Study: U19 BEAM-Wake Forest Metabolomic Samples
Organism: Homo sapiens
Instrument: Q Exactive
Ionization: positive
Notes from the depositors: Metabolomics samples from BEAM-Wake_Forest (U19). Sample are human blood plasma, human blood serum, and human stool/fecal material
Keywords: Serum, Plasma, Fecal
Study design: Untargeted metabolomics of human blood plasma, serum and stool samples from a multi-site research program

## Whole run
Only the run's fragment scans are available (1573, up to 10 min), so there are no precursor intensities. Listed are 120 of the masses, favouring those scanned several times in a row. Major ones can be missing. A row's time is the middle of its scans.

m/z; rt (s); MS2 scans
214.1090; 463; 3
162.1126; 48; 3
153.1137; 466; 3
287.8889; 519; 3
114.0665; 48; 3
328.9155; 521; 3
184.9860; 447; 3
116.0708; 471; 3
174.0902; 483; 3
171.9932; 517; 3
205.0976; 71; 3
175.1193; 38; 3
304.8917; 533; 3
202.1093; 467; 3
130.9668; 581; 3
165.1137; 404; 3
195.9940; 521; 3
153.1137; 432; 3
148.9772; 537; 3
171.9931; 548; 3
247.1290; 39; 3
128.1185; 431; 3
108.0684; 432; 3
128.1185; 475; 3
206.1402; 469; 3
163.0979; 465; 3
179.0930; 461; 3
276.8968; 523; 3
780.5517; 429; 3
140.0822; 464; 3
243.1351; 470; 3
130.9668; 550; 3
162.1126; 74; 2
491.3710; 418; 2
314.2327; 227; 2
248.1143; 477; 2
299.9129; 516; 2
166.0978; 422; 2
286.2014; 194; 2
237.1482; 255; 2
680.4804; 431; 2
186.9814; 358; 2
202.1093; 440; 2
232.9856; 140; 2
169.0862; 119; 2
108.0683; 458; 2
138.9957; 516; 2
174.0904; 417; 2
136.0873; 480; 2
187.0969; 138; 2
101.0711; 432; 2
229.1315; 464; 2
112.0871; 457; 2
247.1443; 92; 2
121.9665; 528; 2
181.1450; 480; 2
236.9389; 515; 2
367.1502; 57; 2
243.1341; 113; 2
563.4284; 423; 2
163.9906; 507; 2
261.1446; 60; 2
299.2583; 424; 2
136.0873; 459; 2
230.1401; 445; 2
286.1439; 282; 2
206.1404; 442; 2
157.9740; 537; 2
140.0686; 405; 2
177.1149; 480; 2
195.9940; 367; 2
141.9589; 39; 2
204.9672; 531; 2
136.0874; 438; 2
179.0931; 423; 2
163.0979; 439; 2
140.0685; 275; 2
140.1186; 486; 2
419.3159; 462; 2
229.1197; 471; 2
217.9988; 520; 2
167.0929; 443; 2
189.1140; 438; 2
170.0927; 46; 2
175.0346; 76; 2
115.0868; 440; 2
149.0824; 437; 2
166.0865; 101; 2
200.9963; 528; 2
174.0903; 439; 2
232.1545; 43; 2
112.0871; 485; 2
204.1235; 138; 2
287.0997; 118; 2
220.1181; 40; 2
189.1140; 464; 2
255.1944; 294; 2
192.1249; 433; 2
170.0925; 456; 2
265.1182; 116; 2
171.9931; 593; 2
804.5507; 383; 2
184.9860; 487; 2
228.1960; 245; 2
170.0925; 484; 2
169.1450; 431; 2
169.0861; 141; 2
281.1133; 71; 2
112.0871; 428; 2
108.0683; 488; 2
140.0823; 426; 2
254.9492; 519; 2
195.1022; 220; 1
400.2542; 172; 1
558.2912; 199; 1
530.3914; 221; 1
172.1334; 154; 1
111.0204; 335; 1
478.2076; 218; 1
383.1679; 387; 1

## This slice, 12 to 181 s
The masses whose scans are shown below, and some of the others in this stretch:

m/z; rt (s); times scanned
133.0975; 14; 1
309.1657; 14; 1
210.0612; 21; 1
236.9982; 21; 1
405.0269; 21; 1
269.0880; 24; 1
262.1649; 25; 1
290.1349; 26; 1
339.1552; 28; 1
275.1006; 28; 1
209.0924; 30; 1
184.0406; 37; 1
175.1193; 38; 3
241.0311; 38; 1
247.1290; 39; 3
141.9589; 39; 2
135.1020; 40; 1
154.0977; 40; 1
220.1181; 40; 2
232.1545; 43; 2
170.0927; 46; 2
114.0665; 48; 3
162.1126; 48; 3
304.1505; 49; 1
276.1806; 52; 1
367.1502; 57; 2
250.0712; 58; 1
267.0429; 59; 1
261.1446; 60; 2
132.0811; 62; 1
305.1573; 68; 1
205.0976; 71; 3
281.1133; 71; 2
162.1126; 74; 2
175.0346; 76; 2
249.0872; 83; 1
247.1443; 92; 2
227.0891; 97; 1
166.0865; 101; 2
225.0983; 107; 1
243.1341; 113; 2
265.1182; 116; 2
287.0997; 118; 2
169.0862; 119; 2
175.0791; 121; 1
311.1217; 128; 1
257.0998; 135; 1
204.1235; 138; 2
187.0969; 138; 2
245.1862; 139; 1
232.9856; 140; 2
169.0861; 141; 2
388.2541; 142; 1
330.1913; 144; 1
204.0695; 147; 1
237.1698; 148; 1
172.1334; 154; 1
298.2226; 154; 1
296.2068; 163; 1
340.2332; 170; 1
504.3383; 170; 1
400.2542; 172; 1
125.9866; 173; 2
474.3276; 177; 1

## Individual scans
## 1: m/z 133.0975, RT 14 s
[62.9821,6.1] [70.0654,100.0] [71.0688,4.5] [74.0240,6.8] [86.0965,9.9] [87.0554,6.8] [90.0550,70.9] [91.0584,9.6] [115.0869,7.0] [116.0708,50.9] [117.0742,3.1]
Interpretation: [M+H]+ of C5H12N2O2, probably Ornithine, NCCCC(N)C(=O)O. Class: Carboxylic acids and derivatives.
Peak assignments:
116.0708 = C5H10NO2+
115.0869 = C5H11N2O+
90.0550 = C3H8NO2+
87.0554 = C3H7N2O+
74.0240 = C2H4NO2+
70.0654 = C4H8N+
Ranked candidates for C5H12N2O2 [M+H]+:
Ornithine, NCCCC(N)C(=O)O (77%)
something else (23%)

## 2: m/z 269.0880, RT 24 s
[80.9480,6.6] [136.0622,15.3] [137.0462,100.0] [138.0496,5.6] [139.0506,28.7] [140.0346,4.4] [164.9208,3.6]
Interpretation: Ion C10H13N4O5+, likely [M+H]+ of C10H12N4O5; structure open. Class: Purine nucleosides.
Peak assignments:
140.0346 = C6H6NO3+
137.0462 = C5H5N4O+

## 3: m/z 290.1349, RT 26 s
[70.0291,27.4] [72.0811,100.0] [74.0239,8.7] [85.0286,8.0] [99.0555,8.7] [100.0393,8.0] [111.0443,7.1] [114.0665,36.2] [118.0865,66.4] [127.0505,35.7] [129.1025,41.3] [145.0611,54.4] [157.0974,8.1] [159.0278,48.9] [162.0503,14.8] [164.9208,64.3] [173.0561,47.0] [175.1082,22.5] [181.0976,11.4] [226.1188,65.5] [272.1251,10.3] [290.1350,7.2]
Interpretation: Ion C11H20N3O6+, likely [M+H]+ of C11H19N3O6; structure open.
Peak assignments:
290.1350 = C11H20N3O6+ precursor
272.1251 = C11H18N3O5+
226.1188 = C10H16N3O3+
181.0976 = C9H13N2O2+
175.1082 = C7H15N2O3+
173.0561 = C6H9N2O4+
162.0503 = C4H8N3O4+
159.0278 = C4H5N3O4+•
157.0974 = C7H13N2O2+
145.0611 = C5H9N2O3+
129.1025 = C6H13N2O+
127.0505 = C5H7N2O2+
118.0865 = C5H12NO2+
114.0665 = C4H8N3O+
111.0443 = C6H7O2+
100.0393 = C4H6NO2+
99.0555 = C4H7N2O+
85.0286 = C4H5O2+
74.0239 = C2H4NO2+
72.0811 = C4H10N+
70.0291 = C3H4NO+
Ranked candidates for C11H19N3O6 [M+H]+:
Asp-Gly-Val, CC(C)C(NC(=O)CNC(=O)C(N)CC(=O)O)C(=O)O (14%)
CC(C)C(NC(=O)CNC(=O)CC(N)C(=O)O)C(=O)O (in silico) (4%)
something else (82%)

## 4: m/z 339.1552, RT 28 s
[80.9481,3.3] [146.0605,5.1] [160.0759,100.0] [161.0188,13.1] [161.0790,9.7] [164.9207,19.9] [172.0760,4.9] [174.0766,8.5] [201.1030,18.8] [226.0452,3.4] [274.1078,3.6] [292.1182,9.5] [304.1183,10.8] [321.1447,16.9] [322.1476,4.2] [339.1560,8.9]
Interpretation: Ion C16H23N2O6+, likely [M+H]+ of C16H22N2O6; structure open.
Peak assignments:
339.1560 = C16H23N2O6+ precursor
321.1447 = C16H21N2O5+
304.1183 = C16H18NO5+
292.1182 = C15H18NO5+
201.1030 = C12H13N2O+
174.0766 = C7H12NO4+
172.0760 = C11H10NO+
161.0188 = C4H5N2O5+
160.0759 = C10H10NO+
146.0605 = C9H8NO+
Ranked candidates for C16H22N2O6 [M+H]+:
OCC1OC(NCCc2c[nH]c3ccc(O)cc23)C(O)C(O)C1O (in silico) (6%)
Oc1ccc2[nH]cc(CCNCC3(O)OCC(O)C(O)C3O)c2c1 (5%)
O=CC(NCCc1c[nH]c2ccc(O)cc12)C(O)C(O)C(O)CO (in silico) (4%)
Desoxyfructo-serotonin, O=C(CNCCc1c[nH]c2ccc(O)cc12)C(O)C(O)C(O)CO (3%)
OCC1OC(O)C(NCCc2c[nH]c3ccc(O)cc23)C(O)C1O (in silico) (3%)
something else (79%)

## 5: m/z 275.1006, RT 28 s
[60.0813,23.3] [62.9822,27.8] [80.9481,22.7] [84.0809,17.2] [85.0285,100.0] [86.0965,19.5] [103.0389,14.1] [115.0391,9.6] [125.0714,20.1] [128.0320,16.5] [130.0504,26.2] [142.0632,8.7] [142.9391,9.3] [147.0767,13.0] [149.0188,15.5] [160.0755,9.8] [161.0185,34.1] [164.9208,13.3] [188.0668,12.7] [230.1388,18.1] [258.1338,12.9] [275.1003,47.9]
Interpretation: Ion C12H16N2NaO4+, likely [M+Na]+ of C12H16N2O4; structure open. Class: Carboxylic acids and derivatives.
Peak assignments:
275.1003 = C12H16N2NaO4+ precursor
160.0755 = C10H10NO+
147.0767 = C5H11N2O3+
142.0632 = C8H9NNa+
130.0504 = C5H8NO3+
128.0320 = C3H7NNaO3+
125.0714 = C6H9N2O+
115.0391 = C5H7O3+
103.0389 = C4H7O3+
86.0965 = C5H12N+
85.0285 = C4H5O2+
84.0809 = C5H10N+
60.0813 = C3H10N+
Ranked candidates for C12H16N2O4 [M+Na]+:
H-Phe-Ser-OH, NC(Cc1ccccc1)C(=O)NC(CO)C(=O)O (5%)
Ser-phe, NC(CO)C(=O)NC(Cc1ccccc1)C(=O)O (5%)
something else (90%)

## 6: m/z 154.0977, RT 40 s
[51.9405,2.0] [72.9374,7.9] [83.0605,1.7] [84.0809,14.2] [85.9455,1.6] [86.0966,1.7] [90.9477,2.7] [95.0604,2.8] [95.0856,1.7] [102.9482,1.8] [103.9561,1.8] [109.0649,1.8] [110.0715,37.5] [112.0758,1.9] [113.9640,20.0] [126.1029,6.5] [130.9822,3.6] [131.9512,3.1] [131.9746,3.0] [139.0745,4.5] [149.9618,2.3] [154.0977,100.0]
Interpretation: The ion is C7H12N3O+.
Peak assignments:
154.0977 = C7H12N3O+ precursor
139.0745 = C6H9N3O+•
126.1029 = C6H12N3+
110.0715 = C5H8N3+
95.0604 = C5H7N2+
86.0966 = C5H12N+
84.0809 = C5H10N+
83.0605 = C4H7N2+
Ranked candidates for C7H11N3O [M+H]+:
N-Acetylhistamine, CC(=O)NCCc1c[nH]cn1 (43%)
something else (57%)

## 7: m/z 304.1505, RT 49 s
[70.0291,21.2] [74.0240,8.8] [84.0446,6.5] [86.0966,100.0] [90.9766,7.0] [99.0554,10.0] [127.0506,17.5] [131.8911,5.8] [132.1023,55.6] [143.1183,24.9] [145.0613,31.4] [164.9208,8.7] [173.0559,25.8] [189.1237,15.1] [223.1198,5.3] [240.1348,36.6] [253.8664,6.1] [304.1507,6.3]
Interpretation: Ion C12H22N3O6+, likely [M+H]+ of C12H21N3O6; structure open. Class: Polypeptides.
Peak assignments:
304.1507 = C12H22N3O6+ precursor
240.1348 = C11H18N3O3+
189.1237 = C8H17N2O3+
173.0559 = C6H9N2O4+
145.0613 = C5H9N2O3+
143.1183 = C7H15N2O+
132.1023 = C6H14NO2+
127.0506 = C5H7N2O2+
99.0554 = C4H7N2O+
86.0966 = C5H12N+
84.0446 = C4H6NO+
74.0240 = C2H4NO2+
70.0291 = C3H4NO+
Ranked candidates for C12H21N3O6 [M+H]+:
Asp-Gly-Leu, CC(C)CC(NC(=O)CNC(=O)C(N)CC(=O)O)C(=O)O (16%)
Asp-Gly-Ile, CCC(C)C(NC(=O)CNC(=O)C(N)CC(=O)O)C(=O)O (9%)
something else (75%)

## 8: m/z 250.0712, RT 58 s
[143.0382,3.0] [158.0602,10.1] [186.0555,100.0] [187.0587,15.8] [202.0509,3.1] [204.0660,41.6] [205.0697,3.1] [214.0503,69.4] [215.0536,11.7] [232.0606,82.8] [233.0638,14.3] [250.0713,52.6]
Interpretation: Ion C12H12NO5+, likely [M+H]+ of C12H11NO5; structure open.
Peak assignments:
250.0713 = C12H12NO5+ precursor
232.0606 = C12H10NO4+
214.0503 = C12H8NO3+
204.0660 = C11H10NO3+
186.0555 = C11H8NO2+
158.0602 = C10H8NO+
Ranked candidates for C12H11NO5 [M+H]+:
2,3-dihydroxy-3-(4-oxo-1H-quinolin-8-yl)propanoic acid, O=C(O)C(O)C(O)c1cccc2c(=O)cc[nH]c12 (28%)
something else (72%)

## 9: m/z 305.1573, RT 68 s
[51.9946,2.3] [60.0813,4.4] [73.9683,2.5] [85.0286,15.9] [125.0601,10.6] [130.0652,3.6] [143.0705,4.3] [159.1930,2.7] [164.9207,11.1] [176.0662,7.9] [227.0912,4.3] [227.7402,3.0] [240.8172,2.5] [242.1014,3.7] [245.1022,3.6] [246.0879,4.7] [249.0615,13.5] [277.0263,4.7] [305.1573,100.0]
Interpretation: The ion is C12H26NaO7+. This ion alone may not settle the call.

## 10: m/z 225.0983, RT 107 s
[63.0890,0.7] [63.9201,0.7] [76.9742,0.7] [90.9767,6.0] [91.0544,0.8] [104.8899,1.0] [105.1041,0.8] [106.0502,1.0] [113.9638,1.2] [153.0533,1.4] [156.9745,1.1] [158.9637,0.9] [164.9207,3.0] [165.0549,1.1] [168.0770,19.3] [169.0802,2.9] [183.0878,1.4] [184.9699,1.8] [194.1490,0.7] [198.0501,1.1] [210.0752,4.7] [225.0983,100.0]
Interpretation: Ion C9H13N4O3+, likely [M+H]+ of C9H12N4O3; structure open. Class: Imidazopyrimidines.
Peak assignments:
225.0983 = C9H13N4O3+ precursor
210.0752 = C8H10N4O3+•
183.0878 = C7H11N4O2+
168.0770 = C7H10N3O2+
106.0502 = C3H8NO3+
91.0544 = C7H7+
Ranked candidates for C9H12N4O3 [M+H]+:
Theacrine, Cn1c(=O)c2c(n(C)c1=O)n(C)c(=O)n2C (43%)
8-methoxy-1,3,7-trimethylpurine-2,6-dione, COc1nc2c(c(=O)n(C)c(=O)n2C)n1C (12%)
8-methoxy-1,3,9-trimethylpurine-2,6-dione, COc1nc2c(=O)n(C)c(=O)n(C)c2n1C (6%)
2-methoxy-3,7,9-trimethylpurine-6,8-dione, COc1nc(=O)c2c(n1C)n(C)c(=O)n2C (5%)
Methylliberine, COc1nc2c(c(=O)n1C)n(C)c(=O)n2C (4%)
something else (30%)

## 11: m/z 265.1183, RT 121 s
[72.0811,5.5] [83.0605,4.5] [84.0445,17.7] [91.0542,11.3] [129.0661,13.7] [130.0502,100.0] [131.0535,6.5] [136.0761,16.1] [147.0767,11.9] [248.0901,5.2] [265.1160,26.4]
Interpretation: [M+H]+ of Phenylacetylglutamine (C13H16N2O4); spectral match. OC(=N)CCC(N=C(O)Cc1ccccc1)C(=O)O. Class: Carboxylic acids and derivatives.
Peak assignments:
265.1160 = C13H17N2O4+ precursor
147.0767 = C5H11N2O3+
136.0761 = C8H10NO+ (piece *N=C(O)Cc1ccccc1)
130.0502 = C5H8NO3+ (piece *C(CCC(=N)O)C(=O)O)
129.0661 = C5H9N2O2+
91.0542 = C7H7+ benzyl/tropylium
84.0445 = C4H6NO+
83.0605 = C4H7N2+

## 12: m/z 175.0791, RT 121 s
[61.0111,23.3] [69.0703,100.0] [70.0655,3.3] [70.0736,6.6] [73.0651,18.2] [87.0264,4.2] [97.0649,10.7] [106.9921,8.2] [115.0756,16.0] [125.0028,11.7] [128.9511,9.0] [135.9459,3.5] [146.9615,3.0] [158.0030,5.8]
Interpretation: The ion is C8H15O2S+. This ion alone may not settle the call.
Peak assignments:
115.0756 = C6H11O2+
97.0649 = C6H9O+
87.0264 = C4H7S+
73.0651 = C4H9O+
69.0703 = C5H9+
61.0111 = C2H5S+

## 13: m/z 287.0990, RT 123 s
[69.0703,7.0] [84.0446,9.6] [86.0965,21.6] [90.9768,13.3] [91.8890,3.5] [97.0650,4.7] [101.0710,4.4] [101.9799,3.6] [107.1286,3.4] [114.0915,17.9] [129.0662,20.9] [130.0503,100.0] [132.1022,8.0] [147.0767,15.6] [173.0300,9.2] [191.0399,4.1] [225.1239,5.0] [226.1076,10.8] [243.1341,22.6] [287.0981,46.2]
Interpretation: Comes out with scan 11, and the two masses fit one molecule, C13H16N2O4, as [M+H]+ there and [M+Na]+ here. [M+Na]+ of C13H16N2O4; probably Phenylacetylglutamine, NC(=O)CCC(NC(=O)Cc1ccccc1)C(=O)O or a near isomer. Class: Carboxylic acids and derivatives.
Peak assignments:
287.0981 = C13H16N2NaO4+ precursor
147.0767 = C5H11N2O3+
130.0503 = C5H8NO3+
129.0662 = C5H9N2O2+
114.0915 = C6H12NO+
101.0710 = C4H9N2O+
97.0650 = C6H9O+
86.0965 = C5H12N+
84.0446 = C4H6NO+
69.0703 = C5H9+
Ranked candidates for C13H16N2O4 [M+Na]+:
Phenylacetylglutamine, NC(=O)CCC(NC(=O)Cc1ccccc1)C(=O)O (41%)
5-amino-2-[(3-methylbenzoyl)amino]-5-oxopentanoic acid, Cc1cccc(C(=O)NC(CCC(N)=O)C(=O)O)c1 (10%)
5-amino-2-[(4-methylbenzoyl)amino]-5-oxopentanoic acid, Cc1ccc(C(=O)NC(CCC(N)=O)C(=O)O)cc1 (in silico) (8%)
something else (41%)

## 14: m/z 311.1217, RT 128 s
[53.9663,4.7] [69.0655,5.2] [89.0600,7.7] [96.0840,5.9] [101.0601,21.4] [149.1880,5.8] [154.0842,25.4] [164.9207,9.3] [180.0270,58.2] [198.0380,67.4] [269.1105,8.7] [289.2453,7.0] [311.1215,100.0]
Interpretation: Ion C12H20N2NaO6+, likely [M+Na]+ of C12H20N2O6; structure open. Class: Carboxylic acids and derivatives.
Peak assignments:
311.1215 = C12H20N2NaO6+ precursor
269.1105 = C10H18N2NaO5+
198.0380 = C6H9NNaO5+
180.0270 = C6H7NNaO4+
154.0842 = C6H13NNaO2+
101.0601 = C5H9O2+
89.0600 = C4H9O2+

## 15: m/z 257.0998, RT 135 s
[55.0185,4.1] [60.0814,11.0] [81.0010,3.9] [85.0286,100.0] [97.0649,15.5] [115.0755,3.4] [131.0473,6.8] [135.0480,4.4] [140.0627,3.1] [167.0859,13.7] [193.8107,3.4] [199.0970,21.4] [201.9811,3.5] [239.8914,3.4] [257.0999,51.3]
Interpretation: Ion C10H18NaO6+, likely [M+Na]+ of C10H18O6; structure open. This ion alone may not settle the call.
Peak assignments:
257.0999 = C10H18NaO6+ precursor
199.0970 = C10H15O4+
97.0649 = C6H9O+
85.0286 = C4H5O2+
55.0185 = C3H3O+

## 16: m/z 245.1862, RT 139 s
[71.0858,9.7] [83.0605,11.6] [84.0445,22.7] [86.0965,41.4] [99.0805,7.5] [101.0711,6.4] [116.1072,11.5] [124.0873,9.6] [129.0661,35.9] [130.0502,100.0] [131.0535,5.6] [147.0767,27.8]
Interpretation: Ion C12H25N2O3+, likely [M+H]+ of C12H24N2O3; structure open. Class: Carboxylic acids and derivatives.
Peak assignments:
147.0767 = C5H11N2O3+
130.0502 = C5H8NO3+
129.0661 = C5H9N2O2+
116.1072 = C6H14NO+
101.0711 = C4H9N2O+
99.0805 = C6H11O+
86.0965 = C5H12N+
84.0445 = C4H6NO+
83.0605 = C4H7N2+
71.0858 = C5H11+

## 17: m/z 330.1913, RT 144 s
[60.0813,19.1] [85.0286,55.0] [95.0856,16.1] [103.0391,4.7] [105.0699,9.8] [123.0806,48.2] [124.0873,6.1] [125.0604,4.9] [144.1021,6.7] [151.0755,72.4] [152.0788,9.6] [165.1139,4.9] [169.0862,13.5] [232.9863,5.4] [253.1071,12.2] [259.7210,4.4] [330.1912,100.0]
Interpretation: Fragments are those of a acylcarnitine. Mass fits CAR 9:2;O2, C16H27NO6, as [M+H]+.
Peak assignments:
330.1912 = C16H28NO6+ precursor
253.1071 = C13H17O5+
169.0862 = C9H13O3+
151.0755 = C9H11O2+
144.1021 = C7H14NO2+
125.0604 = C7H9O2+
123.0806 = C8H11O+
105.0699 = C8H9+
103.0391 = C4H7O3+
95.0856 = C7H11+
85.0286 = C4H5O2+
60.0813 = C3H10N+

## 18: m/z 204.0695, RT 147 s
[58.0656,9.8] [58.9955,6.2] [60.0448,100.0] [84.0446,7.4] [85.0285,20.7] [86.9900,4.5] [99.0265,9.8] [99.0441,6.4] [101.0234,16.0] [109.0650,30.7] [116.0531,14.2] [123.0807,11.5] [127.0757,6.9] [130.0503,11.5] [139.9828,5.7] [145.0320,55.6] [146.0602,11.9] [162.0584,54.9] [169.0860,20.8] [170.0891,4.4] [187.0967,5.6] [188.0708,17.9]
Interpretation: Tentative composition C8H14NO3S+. The call may need more than this one scan.
Peak assignments:
162.0584 = C6H12NO2S+
145.0320 = C6H9O2S+
130.0503 = C5H8NO3+
127.0757 = C7H11O2+
123.0807 = C8H11O+
116.0531 = C5H10NS+
109.0650 = C7H9O+
101.0234 = C4H5O3+
99.0441 = C5H7O2+
99.0265 = C5H7S+
86.9900 = C3H3OS+
85.0285 = C4H5O2+
84.0446 = C4H6NO+
60.0448 = C2H6NO+
58.9955 = C2H3S+
58.0656 = C3H8N+
Ranked candidates for C8H13NO3S [M+H]+:
3-acetyl-2-ethyl-1,3-thiazolidine-4-carboxylic acid, CCC1SCC(C(=O)O)N1C(C)=O (16%)
N-acetyl-S-allylcysteine, C=CCSCC(NC(C)=O)C(=O)O (8%)
something else (76%)

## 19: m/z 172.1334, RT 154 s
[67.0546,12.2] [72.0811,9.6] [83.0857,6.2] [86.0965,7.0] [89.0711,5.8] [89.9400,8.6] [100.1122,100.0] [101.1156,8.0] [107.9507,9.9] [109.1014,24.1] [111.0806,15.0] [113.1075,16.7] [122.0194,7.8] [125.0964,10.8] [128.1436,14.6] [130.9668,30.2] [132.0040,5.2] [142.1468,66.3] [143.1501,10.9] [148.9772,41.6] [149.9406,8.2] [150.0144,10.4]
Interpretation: The ion is C9H18NO2+.
Peak assignments:
125.0964 = C8H13O+
111.0806 = C7H11O+
109.1014 = C8H13+
83.0857 = C6H11+
67.0546 = C5H7+

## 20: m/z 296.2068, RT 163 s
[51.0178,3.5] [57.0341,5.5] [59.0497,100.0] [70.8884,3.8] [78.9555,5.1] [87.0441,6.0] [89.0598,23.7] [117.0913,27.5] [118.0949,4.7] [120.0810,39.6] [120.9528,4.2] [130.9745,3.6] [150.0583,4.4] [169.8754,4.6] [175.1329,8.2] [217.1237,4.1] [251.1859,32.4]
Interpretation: Tentative composition C13H30NO6+.
Peak assignments:
251.1859 = C12H27O5+
175.1329 = C9H19O3+
117.0913 = C6H13O2+
89.0598 = C4H9O2+
87.0441 = C4H7O2+
59.0497 = C3H7O+
57.0341 = C3H5O+

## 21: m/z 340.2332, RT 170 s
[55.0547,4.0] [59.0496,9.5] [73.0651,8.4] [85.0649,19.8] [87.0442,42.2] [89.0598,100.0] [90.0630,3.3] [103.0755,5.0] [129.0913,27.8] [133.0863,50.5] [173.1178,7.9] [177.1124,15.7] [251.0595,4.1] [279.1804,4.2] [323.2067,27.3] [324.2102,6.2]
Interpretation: [M+NH4]+ of C15H30O7; best candidate, uncertain: C=CCOCCOCCOCCOCCOCCOCCO. Class: Organooxygen compounds.
Peak assignments:
323.2067 = C15H31O7+
279.1804 = C13H27O6+
177.1124 = C8H17O4+
173.1178 = C9H17O3+
133.0863 = C6H13O3+
129.0913 = C7H13O2+
103.0755 = C5H11O2+
89.0598 = C4H9O2+
87.0442 = C4H7O2+
85.0649 = C5H9O+
73.0651 = C4H9O+
59.0496 = C3H7O+
Ranked candidates for C15H30O7 [M+NH4]+:
C=CCOCCOCCOCCOCCOCCOCCO (54%)
C=C(C)OCCOCCOCCOCCOCCOCCO (4%)
something else (42%)

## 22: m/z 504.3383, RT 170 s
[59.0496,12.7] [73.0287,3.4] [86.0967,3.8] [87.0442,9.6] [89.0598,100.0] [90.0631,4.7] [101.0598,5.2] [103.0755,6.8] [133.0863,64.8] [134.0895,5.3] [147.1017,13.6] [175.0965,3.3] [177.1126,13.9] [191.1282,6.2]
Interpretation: Ion C22H50NO11+, likely [M+NH4]+ of C22H46O11; structure open. Class: Organooxygen compounds.
Peak assignments:
191.1282 = C9H19O4+
177.1126 = C8H17O4+
147.1017 = C7H15O3+
133.0863 = C6H13O3+
103.0755 = C5H11O2+
101.0598 = C5H9O2+
89.0598 = C4H9O2+
87.0442 = C4H7O2+
59.0496 = C3H7O+
Ranked candidates for C22H46O11 [M+NH4]+:
CC(O)COC(C)COCCOCCOCCOCCOCCOCCOCCOCCO (in silico) (8%)
COCCOCCOCCOCCOCCOCCOCCOCCOCCOCCOC (8%)
COCCOCCOCCOCCOCCOCCOCCOCCOCCOCCCO (3%)
something else (81%)

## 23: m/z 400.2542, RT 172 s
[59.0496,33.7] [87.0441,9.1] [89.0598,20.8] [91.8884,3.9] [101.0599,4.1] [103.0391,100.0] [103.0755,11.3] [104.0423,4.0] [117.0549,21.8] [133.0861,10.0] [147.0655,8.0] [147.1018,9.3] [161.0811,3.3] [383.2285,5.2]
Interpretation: Ion C17H38NO9+, likely [M+NH4]+ of C17H34O9; structure open. Class: Carboxylic acids and derivatives.
Peak assignments:
383.2285 = C17H35O9+
147.1018 = C7H15O3+
147.0655 = C6H11O4+
133.0861 = C6H13O3+
117.0549 = C5H9O3+
103.0755 = C5H11O2+
103.0391 = C4H7O3+
101.0599 = C5H9O2+
89.0598 = C4H9O2+
87.0441 = C4H7O2+
59.0496 = C3H7O+
Ranked candidates for C17H34O9 [M+NH4]+:
CCOCCOCCOCCOCCOCCOCCOCC(=O)OC (14%)
CCOC(=O)COCCOCCOCCOCCOCCOCCOC (12%)
something else (74%)

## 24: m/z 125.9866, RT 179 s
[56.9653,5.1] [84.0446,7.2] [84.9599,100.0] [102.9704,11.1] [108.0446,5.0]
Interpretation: Reads as calcium adduct ion (CaC3H4NO2+).

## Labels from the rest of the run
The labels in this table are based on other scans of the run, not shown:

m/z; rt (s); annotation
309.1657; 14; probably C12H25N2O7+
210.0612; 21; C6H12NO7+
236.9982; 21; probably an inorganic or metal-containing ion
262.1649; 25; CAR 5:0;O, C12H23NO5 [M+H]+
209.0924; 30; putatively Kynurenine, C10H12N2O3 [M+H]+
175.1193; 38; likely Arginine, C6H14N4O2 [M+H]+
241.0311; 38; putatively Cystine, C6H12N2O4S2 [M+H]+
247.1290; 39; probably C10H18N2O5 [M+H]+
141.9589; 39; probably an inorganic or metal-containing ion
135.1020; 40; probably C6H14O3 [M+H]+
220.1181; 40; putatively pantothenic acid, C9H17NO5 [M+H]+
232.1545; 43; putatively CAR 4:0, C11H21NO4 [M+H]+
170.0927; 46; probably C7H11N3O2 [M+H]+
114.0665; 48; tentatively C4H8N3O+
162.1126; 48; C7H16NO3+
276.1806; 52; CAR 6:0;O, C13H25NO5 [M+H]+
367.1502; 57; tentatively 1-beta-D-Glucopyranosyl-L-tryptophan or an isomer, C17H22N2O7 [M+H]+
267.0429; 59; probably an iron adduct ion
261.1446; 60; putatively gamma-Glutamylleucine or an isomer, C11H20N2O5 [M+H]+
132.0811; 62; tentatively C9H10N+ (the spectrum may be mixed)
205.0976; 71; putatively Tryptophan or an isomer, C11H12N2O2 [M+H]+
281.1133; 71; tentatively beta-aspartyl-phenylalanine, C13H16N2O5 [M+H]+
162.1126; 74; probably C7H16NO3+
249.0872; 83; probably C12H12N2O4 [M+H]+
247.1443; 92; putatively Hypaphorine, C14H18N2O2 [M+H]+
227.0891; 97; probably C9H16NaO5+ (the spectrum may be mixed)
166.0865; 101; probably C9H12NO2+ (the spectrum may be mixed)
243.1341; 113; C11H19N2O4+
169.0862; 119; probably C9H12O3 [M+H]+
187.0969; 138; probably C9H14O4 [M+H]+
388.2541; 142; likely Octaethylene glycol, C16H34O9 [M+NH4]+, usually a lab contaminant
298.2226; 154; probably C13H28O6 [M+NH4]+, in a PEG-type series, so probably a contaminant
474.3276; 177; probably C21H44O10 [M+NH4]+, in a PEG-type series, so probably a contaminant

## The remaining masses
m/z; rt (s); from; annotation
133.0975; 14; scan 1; likely Ornithine, C5H12N2O2 [M+H]+
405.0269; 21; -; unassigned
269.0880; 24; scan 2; probably C10H12N4O5 [M+H]+
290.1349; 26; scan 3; probably C11H19N3O6 [M+H]+
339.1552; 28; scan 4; probably C16H22N2O6 [M+H]+
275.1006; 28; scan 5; probably C12H16N2O4 [M+Na]+
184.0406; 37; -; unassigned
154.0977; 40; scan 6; C7H12N3O+
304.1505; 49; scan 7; probably C12H21N3O6 [M+H]+
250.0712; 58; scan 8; probably C12H11NO5 [M+H]+
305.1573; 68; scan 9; probably C12H26NaO7+
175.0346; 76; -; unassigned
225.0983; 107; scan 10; probably C9H12N4O3 [M+H]+
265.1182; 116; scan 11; putatively Phenylacetylglutamine, C13H16N2O4 [M+H]+
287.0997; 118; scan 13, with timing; probably [M+Na]+ of the molecule that gives 265.1182 (putatively Phenylacetylglutamine)
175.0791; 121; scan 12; probably C8H15O2S+
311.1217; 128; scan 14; probably C12H20N2O6 [M+Na]+
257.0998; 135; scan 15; probably C10H18O6 [M+Na]+
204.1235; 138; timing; probably [M+NH4]+ of the molecule that gives 187.0969 (C9H14O4)
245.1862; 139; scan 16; probably C12H24N2O3 [M+H]+
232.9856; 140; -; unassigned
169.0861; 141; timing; probably [M+H-H2O]+ of the molecule that gives 187.0969 (C9H14O4)
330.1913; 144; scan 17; CAR 9:2;O2, C16H27NO6 [M+H]+
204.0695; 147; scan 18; tentatively C8H14NO3S+
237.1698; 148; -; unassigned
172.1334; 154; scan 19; C9H18NO2+
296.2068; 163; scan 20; tentatively C13H30NO6+
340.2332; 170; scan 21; tentatively C=CCOCCOCCOCCOCCOCCOCCO, C15H30O7 [M+NH4]+, usually a lab contaminant
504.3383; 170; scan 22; probably C22H46O11 [M+NH4]+
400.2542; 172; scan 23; probably C17H34O9 [M+NH4]+
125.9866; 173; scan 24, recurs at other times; probably a calcium adduct ion (perhaps background, or a peak's tail)

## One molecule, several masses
- At 116 s, 2 masses probably come from one molecule, putatively Phenylacetylglutamine (C13H16N2O4): 265.1182 [M+H]+ and 287.0997 [M+Na]+.
- At 138 s, 3 masses probably come from one molecule, C9H14O4: 187.0969 [M+H]+, 204.1235 [M+NH4]+ and 169.0861 [M+H-H2O]+.